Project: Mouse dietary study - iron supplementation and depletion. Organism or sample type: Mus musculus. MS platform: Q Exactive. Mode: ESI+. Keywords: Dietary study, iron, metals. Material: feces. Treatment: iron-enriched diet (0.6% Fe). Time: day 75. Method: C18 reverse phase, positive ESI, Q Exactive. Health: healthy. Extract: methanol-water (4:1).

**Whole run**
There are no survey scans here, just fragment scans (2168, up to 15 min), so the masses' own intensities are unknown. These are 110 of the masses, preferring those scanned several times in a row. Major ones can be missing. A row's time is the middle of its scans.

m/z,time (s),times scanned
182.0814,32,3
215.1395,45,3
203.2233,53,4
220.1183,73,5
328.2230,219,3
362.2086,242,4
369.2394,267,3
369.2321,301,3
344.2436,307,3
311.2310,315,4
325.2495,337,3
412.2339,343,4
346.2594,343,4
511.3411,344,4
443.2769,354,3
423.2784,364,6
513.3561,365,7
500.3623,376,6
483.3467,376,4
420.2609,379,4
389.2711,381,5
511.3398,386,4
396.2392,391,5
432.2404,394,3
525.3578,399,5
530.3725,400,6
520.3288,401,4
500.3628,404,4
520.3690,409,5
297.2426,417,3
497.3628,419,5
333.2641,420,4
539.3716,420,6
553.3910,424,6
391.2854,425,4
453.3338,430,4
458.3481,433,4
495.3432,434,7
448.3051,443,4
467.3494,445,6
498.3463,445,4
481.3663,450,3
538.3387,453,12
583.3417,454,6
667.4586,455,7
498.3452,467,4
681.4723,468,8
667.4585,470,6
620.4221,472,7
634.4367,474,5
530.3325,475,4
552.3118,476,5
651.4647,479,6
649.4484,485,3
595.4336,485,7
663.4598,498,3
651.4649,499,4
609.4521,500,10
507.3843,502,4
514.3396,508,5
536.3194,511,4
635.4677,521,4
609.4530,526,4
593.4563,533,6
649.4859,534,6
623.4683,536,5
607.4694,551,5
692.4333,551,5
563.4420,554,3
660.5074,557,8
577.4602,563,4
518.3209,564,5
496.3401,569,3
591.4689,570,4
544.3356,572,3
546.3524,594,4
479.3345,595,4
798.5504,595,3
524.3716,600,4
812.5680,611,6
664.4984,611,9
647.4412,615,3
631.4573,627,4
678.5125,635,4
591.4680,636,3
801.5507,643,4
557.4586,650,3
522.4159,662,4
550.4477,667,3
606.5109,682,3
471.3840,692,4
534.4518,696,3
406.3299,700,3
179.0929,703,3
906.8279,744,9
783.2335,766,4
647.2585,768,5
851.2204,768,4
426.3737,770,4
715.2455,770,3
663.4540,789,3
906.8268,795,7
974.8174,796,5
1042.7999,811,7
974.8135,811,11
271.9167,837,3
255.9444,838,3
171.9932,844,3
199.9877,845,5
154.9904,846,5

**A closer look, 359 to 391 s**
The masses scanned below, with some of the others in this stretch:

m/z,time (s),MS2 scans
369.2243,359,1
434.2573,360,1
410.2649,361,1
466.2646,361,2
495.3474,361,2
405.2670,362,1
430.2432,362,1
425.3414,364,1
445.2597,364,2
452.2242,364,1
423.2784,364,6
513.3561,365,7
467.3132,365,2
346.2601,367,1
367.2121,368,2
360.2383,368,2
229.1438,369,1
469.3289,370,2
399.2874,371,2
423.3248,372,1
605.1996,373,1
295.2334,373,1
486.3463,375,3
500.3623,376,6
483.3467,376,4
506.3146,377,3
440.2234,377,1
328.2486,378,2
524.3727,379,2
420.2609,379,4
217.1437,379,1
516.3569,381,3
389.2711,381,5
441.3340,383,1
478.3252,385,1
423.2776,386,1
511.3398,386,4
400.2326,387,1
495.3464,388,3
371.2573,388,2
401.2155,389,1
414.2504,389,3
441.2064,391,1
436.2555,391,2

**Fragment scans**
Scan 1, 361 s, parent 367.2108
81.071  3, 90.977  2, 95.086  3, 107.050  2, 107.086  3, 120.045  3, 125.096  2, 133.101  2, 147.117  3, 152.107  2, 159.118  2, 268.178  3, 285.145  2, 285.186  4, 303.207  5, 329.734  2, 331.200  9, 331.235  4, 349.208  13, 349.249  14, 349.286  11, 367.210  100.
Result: Precursor loses HCl to 331.235. Fragments with one fitting formula: 159.118 C12H15+, 147.117 C11H15+, 133.101 C10H13+, 107.086 C8H11+, 107.050 C7H7O+, 95.086 C7H11+, 81.071 C6H9+.

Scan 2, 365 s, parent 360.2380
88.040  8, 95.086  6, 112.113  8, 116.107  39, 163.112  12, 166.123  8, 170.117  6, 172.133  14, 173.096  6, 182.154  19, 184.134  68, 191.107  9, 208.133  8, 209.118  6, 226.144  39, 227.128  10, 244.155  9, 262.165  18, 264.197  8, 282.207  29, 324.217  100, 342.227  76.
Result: C18H34NO6+; most likely C18H33NO6 as [M+H]+. No structure assigned. A better scan would help confirm this. Estimated probability 0.82.
Peaks: 88.040 C3H6NO2+; 95.086 C7H11+; 112.113 C7H14N+; 116.107 C6H14NO+; 163.112 C11H15O+; 166.123 C10H16NO+; 172.133 C9H18NO2+; 173.096 C12H13O+; 182.154 C11H20NO+; 184.134 C10H18NO2+; 191.107 C12H15O2+; 226.144 C12H20NO3+; 227.128 C12H19O4+; 244.155 C12H22NO4+; 262.165 C12H24NO5+ (C6H10O lost); 264.197 C16H26NO2+; 282.207 C16H28NO3+ (C2H6O3 lost); 324.217 C18H30NO4+ (2 H2O lost); 342.227 C18H32NO5+ (H2O lost)

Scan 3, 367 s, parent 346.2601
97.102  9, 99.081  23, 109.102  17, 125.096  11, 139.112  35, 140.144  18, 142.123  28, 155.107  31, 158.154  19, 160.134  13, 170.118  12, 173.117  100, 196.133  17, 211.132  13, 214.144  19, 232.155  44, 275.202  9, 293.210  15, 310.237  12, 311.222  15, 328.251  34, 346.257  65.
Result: Candidate ion formulas, none certain: C18H36NO5+, score 0.89. The first would be C18H35NO5 as [M+H]+. Assuming C18H36NO5+: peaks explained: 328.251 C18H34NO4+, 311.222 C18H31O4+, 275.202 C18H27O2+, 232.155 C11H22NO4+, 214.144 C11H20NO3+, 173.117 C9H17O3+, 170.118 C9H16NO2+, 160.134 C8H18NO2+, 158.154 C9H20NO+, 155.107 C9H15O2+, 142.123 C8H16NO+, 140.144 C9H18N+, 139.112 C9H15O+, 125.096 C8H13O+, 109.102 C8H13+, 99.081 C6H11O+, 97.102 C7H13+. Precursor loses H2O to 328.251.

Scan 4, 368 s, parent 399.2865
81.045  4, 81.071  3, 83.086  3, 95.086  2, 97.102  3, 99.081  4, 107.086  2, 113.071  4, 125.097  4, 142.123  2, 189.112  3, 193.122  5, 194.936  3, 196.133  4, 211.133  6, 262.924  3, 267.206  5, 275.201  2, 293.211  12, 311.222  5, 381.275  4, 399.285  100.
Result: Candidate ion formulas, none certain: C21H39N2O5+, score 0.84. The first would be C21H38N2O5 as [M+H]+. Assuming C21H39N2O5+: assigned ions: 381.275 C21H37N2O4+, 311.222 C18H31O4+, 293.211 C18H29O3+, 275.201 C18H27O2+, 267.206 C15H27N2O2+, 211.133 C12H19O3+, 196.133 C11H18NO2+, 193.122 C12H17O2+, 189.112 C9H17O4+, 142.123 C8H16NO+, 125.097 C8H13O+, 113.071 C5H9N2O+, 107.086 C8H11+, 99.081 C6H11O+, 97.102 C7H13+, 95.086 C7H11+, 83.086 C6H11+, 81.071 C6H9+, 81.045 C4H5N2+.

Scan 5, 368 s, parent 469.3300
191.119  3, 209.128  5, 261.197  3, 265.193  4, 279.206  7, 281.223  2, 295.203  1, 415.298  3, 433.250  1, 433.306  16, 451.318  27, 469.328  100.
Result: Best ion formula, uncertain: C25H45N2O6+. Estimated probability 0.73.
Peaks: 191.119 C11H15N2O+; 209.128 C11H17N2O2+; 261.197 C16H25N2O+; 265.193 C15H25N2O2+; 281.223 C16H29N2O2+; 295.203 C16H27N2O3+; 415.298 C25H39N2O3+ (3 H2O lost); 433.306 C25H41N2O4+ (2 H2O lost); 451.318 C25H43N2O5+ (H2O lost); 469.328 precursor

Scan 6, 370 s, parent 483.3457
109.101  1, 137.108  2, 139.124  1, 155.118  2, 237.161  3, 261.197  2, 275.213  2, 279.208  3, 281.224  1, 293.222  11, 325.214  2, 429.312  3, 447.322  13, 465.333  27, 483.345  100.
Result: Best ion formula, uncertain: C26H47N2O6+. Estimated probability 0.59.
Peaks: 109.101 C8H13+; 137.108 C8H13N2+; 139.124 C8H15N2+; 155.118 C8H15N2O+; 237.161 C13H21N2O2+; 261.197 C16H25N2O+; 275.213 C17H27N2O+; 279.208 C16H27N2O2+; 281.224 C16H29N2O2+; 293.222 C17H29N2O2+; 325.214 C17H29N2O4+; 429.312 C26H41N2O3+ (3 H2O lost); 447.322 C26H43N2O4+ (2 H2O lost); 465.333 C26H45N2O5+ (H2O lost); 483.345 precursor

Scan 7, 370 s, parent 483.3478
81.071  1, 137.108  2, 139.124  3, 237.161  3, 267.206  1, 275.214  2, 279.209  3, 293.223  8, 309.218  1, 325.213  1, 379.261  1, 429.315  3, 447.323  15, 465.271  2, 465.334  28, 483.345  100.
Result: Fragments with one fitting formula: 139.124 C8H15N2+, 137.108 C8H13N2+.

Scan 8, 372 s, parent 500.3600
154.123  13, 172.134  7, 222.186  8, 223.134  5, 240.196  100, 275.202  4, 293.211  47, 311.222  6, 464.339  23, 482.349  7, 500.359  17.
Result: Best ion formula, uncertain: C27H50NO7+. A better scan would help confirm this. Estimated probability 0.82.
Peaks: 154.123 C9H16NO+; 172.134 C9H18NO2+; 222.186 C14H24NO+; 223.134 C13H19O3+; 240.196 C14H26NO2+; 293.211 C18H29O3+; 311.222 C18H31O4+; 464.339 C27H46NO5+ (2 H2O lost); 482.349 C27H48NO6+ (H2O lost); 500.359 precursor

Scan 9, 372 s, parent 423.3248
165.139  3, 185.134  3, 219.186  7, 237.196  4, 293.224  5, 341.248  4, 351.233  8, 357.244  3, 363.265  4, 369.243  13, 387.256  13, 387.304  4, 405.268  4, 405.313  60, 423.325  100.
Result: Candidate ion formulas, none certain: C22H48O5P+, score 0.14. Fragments with one fitting formula: 165.139 C10H17N2+.

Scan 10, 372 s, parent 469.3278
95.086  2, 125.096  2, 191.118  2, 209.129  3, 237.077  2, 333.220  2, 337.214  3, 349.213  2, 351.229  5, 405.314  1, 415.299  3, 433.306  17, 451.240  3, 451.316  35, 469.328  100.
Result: Best ion formula, uncertain: C25H45N2O6+. Estimated probability 0.73.
Peaks: 95.086 C7H11+; 125.096 C8H13O+; 191.118 C11H15N2O+; 209.129 C11H17N2O2+; 237.077 C12H13O5+; 337.214 C18H29N2O4+; 351.229 C19H31N2O4+; 405.314 C24H41N2O3+ (CH2O2 + H2O lost); 415.299 C25H39N2O3+ (3 H2O lost); 433.306 C25H41N2O4+ (2 H2O lost); 451.316 C25H43N2O5+ (H2O lost); 469.328 precursor

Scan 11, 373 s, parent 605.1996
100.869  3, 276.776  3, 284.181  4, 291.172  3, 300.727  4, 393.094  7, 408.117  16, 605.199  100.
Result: Ion formula C31H34NaO11+; adduct and structure open. A better scan would help confirm this.

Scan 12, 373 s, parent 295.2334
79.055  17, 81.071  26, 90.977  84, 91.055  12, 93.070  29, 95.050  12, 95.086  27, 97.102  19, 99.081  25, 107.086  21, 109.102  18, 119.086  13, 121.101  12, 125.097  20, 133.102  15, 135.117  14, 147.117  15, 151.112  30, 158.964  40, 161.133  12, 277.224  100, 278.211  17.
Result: Precursor loses H2O to 277.224. Fragments with one fitting formula: 95.086 C7H11+, 95.050 C6H7O+, 93.070 C7H9+, 91.055 C7H7+, 81.071 C6H9+, 79.055 C6H7+.

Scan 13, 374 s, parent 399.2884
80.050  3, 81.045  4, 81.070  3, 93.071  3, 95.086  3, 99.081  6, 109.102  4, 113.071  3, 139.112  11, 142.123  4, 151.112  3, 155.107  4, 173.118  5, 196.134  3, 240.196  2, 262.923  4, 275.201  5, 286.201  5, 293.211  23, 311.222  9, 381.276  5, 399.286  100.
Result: Fragments with one fitting formula: 113.071 C5H9N2O+, 109.102 C8H13+, 99.081 C6H11O+, 95.086 C7H11+, 93.071 C7H9+, 81.070 C6H9+, 81.045 C4H5N2+, 80.050 C5H6N+.

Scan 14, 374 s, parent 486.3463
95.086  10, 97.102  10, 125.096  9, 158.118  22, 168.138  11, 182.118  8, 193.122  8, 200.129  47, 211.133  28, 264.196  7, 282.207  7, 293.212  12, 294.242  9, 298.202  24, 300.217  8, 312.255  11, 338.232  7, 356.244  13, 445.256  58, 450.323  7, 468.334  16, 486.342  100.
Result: Best ion formula, uncertain: C26H48NO7+. Estimated probability 0.51.
Peaks: 95.086 C7H11+; 97.102 C7H13+; 125.096 C8H13O+; 158.118 C8H16NO2+; 168.138 C10H18NO+; 182.118 C10H16NO2+; 193.122 C12H17O2+; 200.129 C10H18NO3+; 211.133 C12H19O3+; 264.196 C16H26NO2+; 282.207 C16H28NO3+; 293.212 C18H29O3+; 298.202 C16H28NO4+; 300.217 C16H30NO4+; 312.255 C18H34NO3+; 356.244 C19H34NO5+; 450.323 C26H44NO5+ (2 H2O lost); 468.334 C26H46NO6+ (H2O lost); 486.342 precursor

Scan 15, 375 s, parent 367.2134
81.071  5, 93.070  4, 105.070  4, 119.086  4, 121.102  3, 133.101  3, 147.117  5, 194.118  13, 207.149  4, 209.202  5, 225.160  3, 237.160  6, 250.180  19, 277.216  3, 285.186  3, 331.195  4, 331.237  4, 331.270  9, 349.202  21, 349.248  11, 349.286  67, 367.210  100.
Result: Fragments with one fitting formula: 147.117 C11H15+, 119.086 C9H11+, 105.070 C8H9+, 93.070 C7H9+, 81.071 C6H9+.

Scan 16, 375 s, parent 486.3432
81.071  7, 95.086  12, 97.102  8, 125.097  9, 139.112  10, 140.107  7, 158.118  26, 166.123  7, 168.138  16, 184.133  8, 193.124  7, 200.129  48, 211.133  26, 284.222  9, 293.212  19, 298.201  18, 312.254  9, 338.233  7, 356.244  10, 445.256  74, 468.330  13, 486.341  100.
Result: Fragments with one fitting formula: 166.123 C10H16NO+, 139.112 C9H15O+, 125.097 C8H13O+, 97.102 C7H13+, 95.086 C7H11+, 81.071 C6H9+.

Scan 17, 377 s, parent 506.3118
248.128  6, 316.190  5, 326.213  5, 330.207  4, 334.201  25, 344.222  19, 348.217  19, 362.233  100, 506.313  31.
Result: Best ion formula, uncertain: C28H44NO7+. Another ion of the same compound would help confirm this. Estimated probability 0.57.
Peaks: 248.128 C14H18NO3+; 326.213 C21H28NO2+; 330.207 C20H28NO3+; 334.201 C19H28NO4+; 344.222 C21H30NO3+; 348.217 C20H30NO4+; 362.233 C21H32NO4+; 506.313 precursor

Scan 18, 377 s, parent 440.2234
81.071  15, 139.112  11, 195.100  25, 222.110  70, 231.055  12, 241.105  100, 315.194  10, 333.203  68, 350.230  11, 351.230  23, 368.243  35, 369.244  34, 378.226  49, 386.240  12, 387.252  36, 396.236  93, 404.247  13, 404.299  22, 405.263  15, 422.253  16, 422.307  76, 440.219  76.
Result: Precursor loses HCl to 404.247, CO2 to 396.236. Fragments with one fitting formula: 139.112 C9H15O+, 81.071 C6H9+.

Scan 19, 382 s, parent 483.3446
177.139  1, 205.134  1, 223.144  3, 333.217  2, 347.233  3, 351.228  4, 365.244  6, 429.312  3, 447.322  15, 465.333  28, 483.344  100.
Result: Best ion formula, uncertain: C26H47N2O6+. Estimated probability 0.59.
Peaks: 177.139 C11H17N2+; 205.134 C12H17N2O+; 223.144 C12H19N2O2+; 351.228 C19H31N2O4+; 365.244 C20H33N2O4+; 429.312 C26H41N2O3+ (3 H2O lost); 447.322 C26H43N2O4+ (2 H2O lost); 465.333 C26H45N2O5+ (H2O lost); 483.344 precursor

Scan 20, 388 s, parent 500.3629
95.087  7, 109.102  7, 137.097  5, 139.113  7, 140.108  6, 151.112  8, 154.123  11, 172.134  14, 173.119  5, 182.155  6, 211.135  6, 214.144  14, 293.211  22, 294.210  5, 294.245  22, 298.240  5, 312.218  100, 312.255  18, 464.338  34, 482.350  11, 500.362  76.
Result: Fragments with one fitting formula: 151.112 C10H15O+, 140.108 C8H14NO+, 139.113 C9H15O+, 109.102 C8H13+, 95.087 C7H11+.

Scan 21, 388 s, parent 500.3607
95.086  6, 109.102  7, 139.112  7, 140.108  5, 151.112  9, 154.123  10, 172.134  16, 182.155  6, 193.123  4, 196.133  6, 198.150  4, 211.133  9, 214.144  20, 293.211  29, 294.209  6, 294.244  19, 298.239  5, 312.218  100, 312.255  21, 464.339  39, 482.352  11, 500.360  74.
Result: Best ion formula, uncertain: C27H50NO7+. Estimated probability 0.89.
Peaks: 95.086 C7H11+; 109.102 C8H13+; 139.112 C9H15O+; 140.108 C8H14NO+; 151.112 C10H15O+; 154.123 C9H16NO+; 172.134 C9H18NO2+; 182.155 C11H20NO+; 193.123 C12H17O2+; 196.133 C11H18NO2+; 198.150 C11H20NO2+; 211.133 C12H19O3+; 214.144 C11H20NO3+; 293.211 C18H29O3+; 294.209 C17H28NO3+; 294.244 C18H32NO2+; 298.239 C17H32NO3+; 312.218 C17H30NO4+; 312.255 C18H34NO3+; 464.339 C27H46NO5+ (2 H2O lost); 482.352 C27H48NO6+ (H2O lost); 500.360 precursor

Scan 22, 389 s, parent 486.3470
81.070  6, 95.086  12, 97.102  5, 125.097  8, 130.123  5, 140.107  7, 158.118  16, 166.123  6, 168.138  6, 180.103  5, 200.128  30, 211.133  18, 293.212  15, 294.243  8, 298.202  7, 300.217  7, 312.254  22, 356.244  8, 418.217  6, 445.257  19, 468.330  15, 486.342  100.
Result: Fragments with one fitting formula: 166.123 C10H16NO+, 130.123 C7H16NO+, 125.097 C8H13O+, 97.102 C7H13+, 95.086 C7H11+, 81.070 C6H9+.

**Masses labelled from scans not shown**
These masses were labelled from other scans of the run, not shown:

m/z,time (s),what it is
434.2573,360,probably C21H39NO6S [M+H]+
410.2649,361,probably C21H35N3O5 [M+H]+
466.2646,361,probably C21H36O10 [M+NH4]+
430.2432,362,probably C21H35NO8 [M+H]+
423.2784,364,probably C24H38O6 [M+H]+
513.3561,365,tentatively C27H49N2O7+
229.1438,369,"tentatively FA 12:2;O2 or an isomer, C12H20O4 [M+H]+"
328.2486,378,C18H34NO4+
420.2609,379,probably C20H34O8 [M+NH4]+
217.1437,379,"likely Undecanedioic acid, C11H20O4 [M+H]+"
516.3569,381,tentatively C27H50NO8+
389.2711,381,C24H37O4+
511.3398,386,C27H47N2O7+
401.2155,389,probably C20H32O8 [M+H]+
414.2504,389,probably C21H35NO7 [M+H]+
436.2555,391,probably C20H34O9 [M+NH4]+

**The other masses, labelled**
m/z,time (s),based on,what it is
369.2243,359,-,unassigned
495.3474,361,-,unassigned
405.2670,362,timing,probably [M+H-H2O]+ of the molecule that gives 423.2784 (C24H38O6)
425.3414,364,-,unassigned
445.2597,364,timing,probably [M+Na]+ of the molecule that gives 423.2784 (C24H38O6)
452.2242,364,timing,probably [M+Na]+ of the molecule that gives 430.2432 (C21H35NO8)
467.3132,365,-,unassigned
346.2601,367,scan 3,unassigned
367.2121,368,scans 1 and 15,unassigned
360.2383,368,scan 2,probably C18H33NO6 [M+H]+
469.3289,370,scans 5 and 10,tentatively C25H45N2O6+
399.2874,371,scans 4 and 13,unassigned
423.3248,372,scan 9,unassigned
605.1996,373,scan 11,probably C31H34NaO11+
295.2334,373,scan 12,unassigned
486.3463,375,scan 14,tentatively C26H48NO7+
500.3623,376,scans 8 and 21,tentatively C27H50NO7+
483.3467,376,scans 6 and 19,tentatively C26H47N2O6+
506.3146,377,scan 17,tentatively C28H44NO7+
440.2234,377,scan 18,unassigned
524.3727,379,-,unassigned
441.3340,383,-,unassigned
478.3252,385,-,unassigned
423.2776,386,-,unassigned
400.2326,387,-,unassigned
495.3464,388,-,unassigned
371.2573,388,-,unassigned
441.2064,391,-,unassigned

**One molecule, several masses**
- At 362 s, 2 masses probably come from one molecule, C21H35NO8: 430.2432 [M+H]+ and 452.2242 [M+Na]+.
- At 364 s, 3 masses probably come from one molecule, C24H38O6: 423.2784 [M+H]+, 445.2597 [M+Na]+ and 405.2670 [M+H-H2O]+.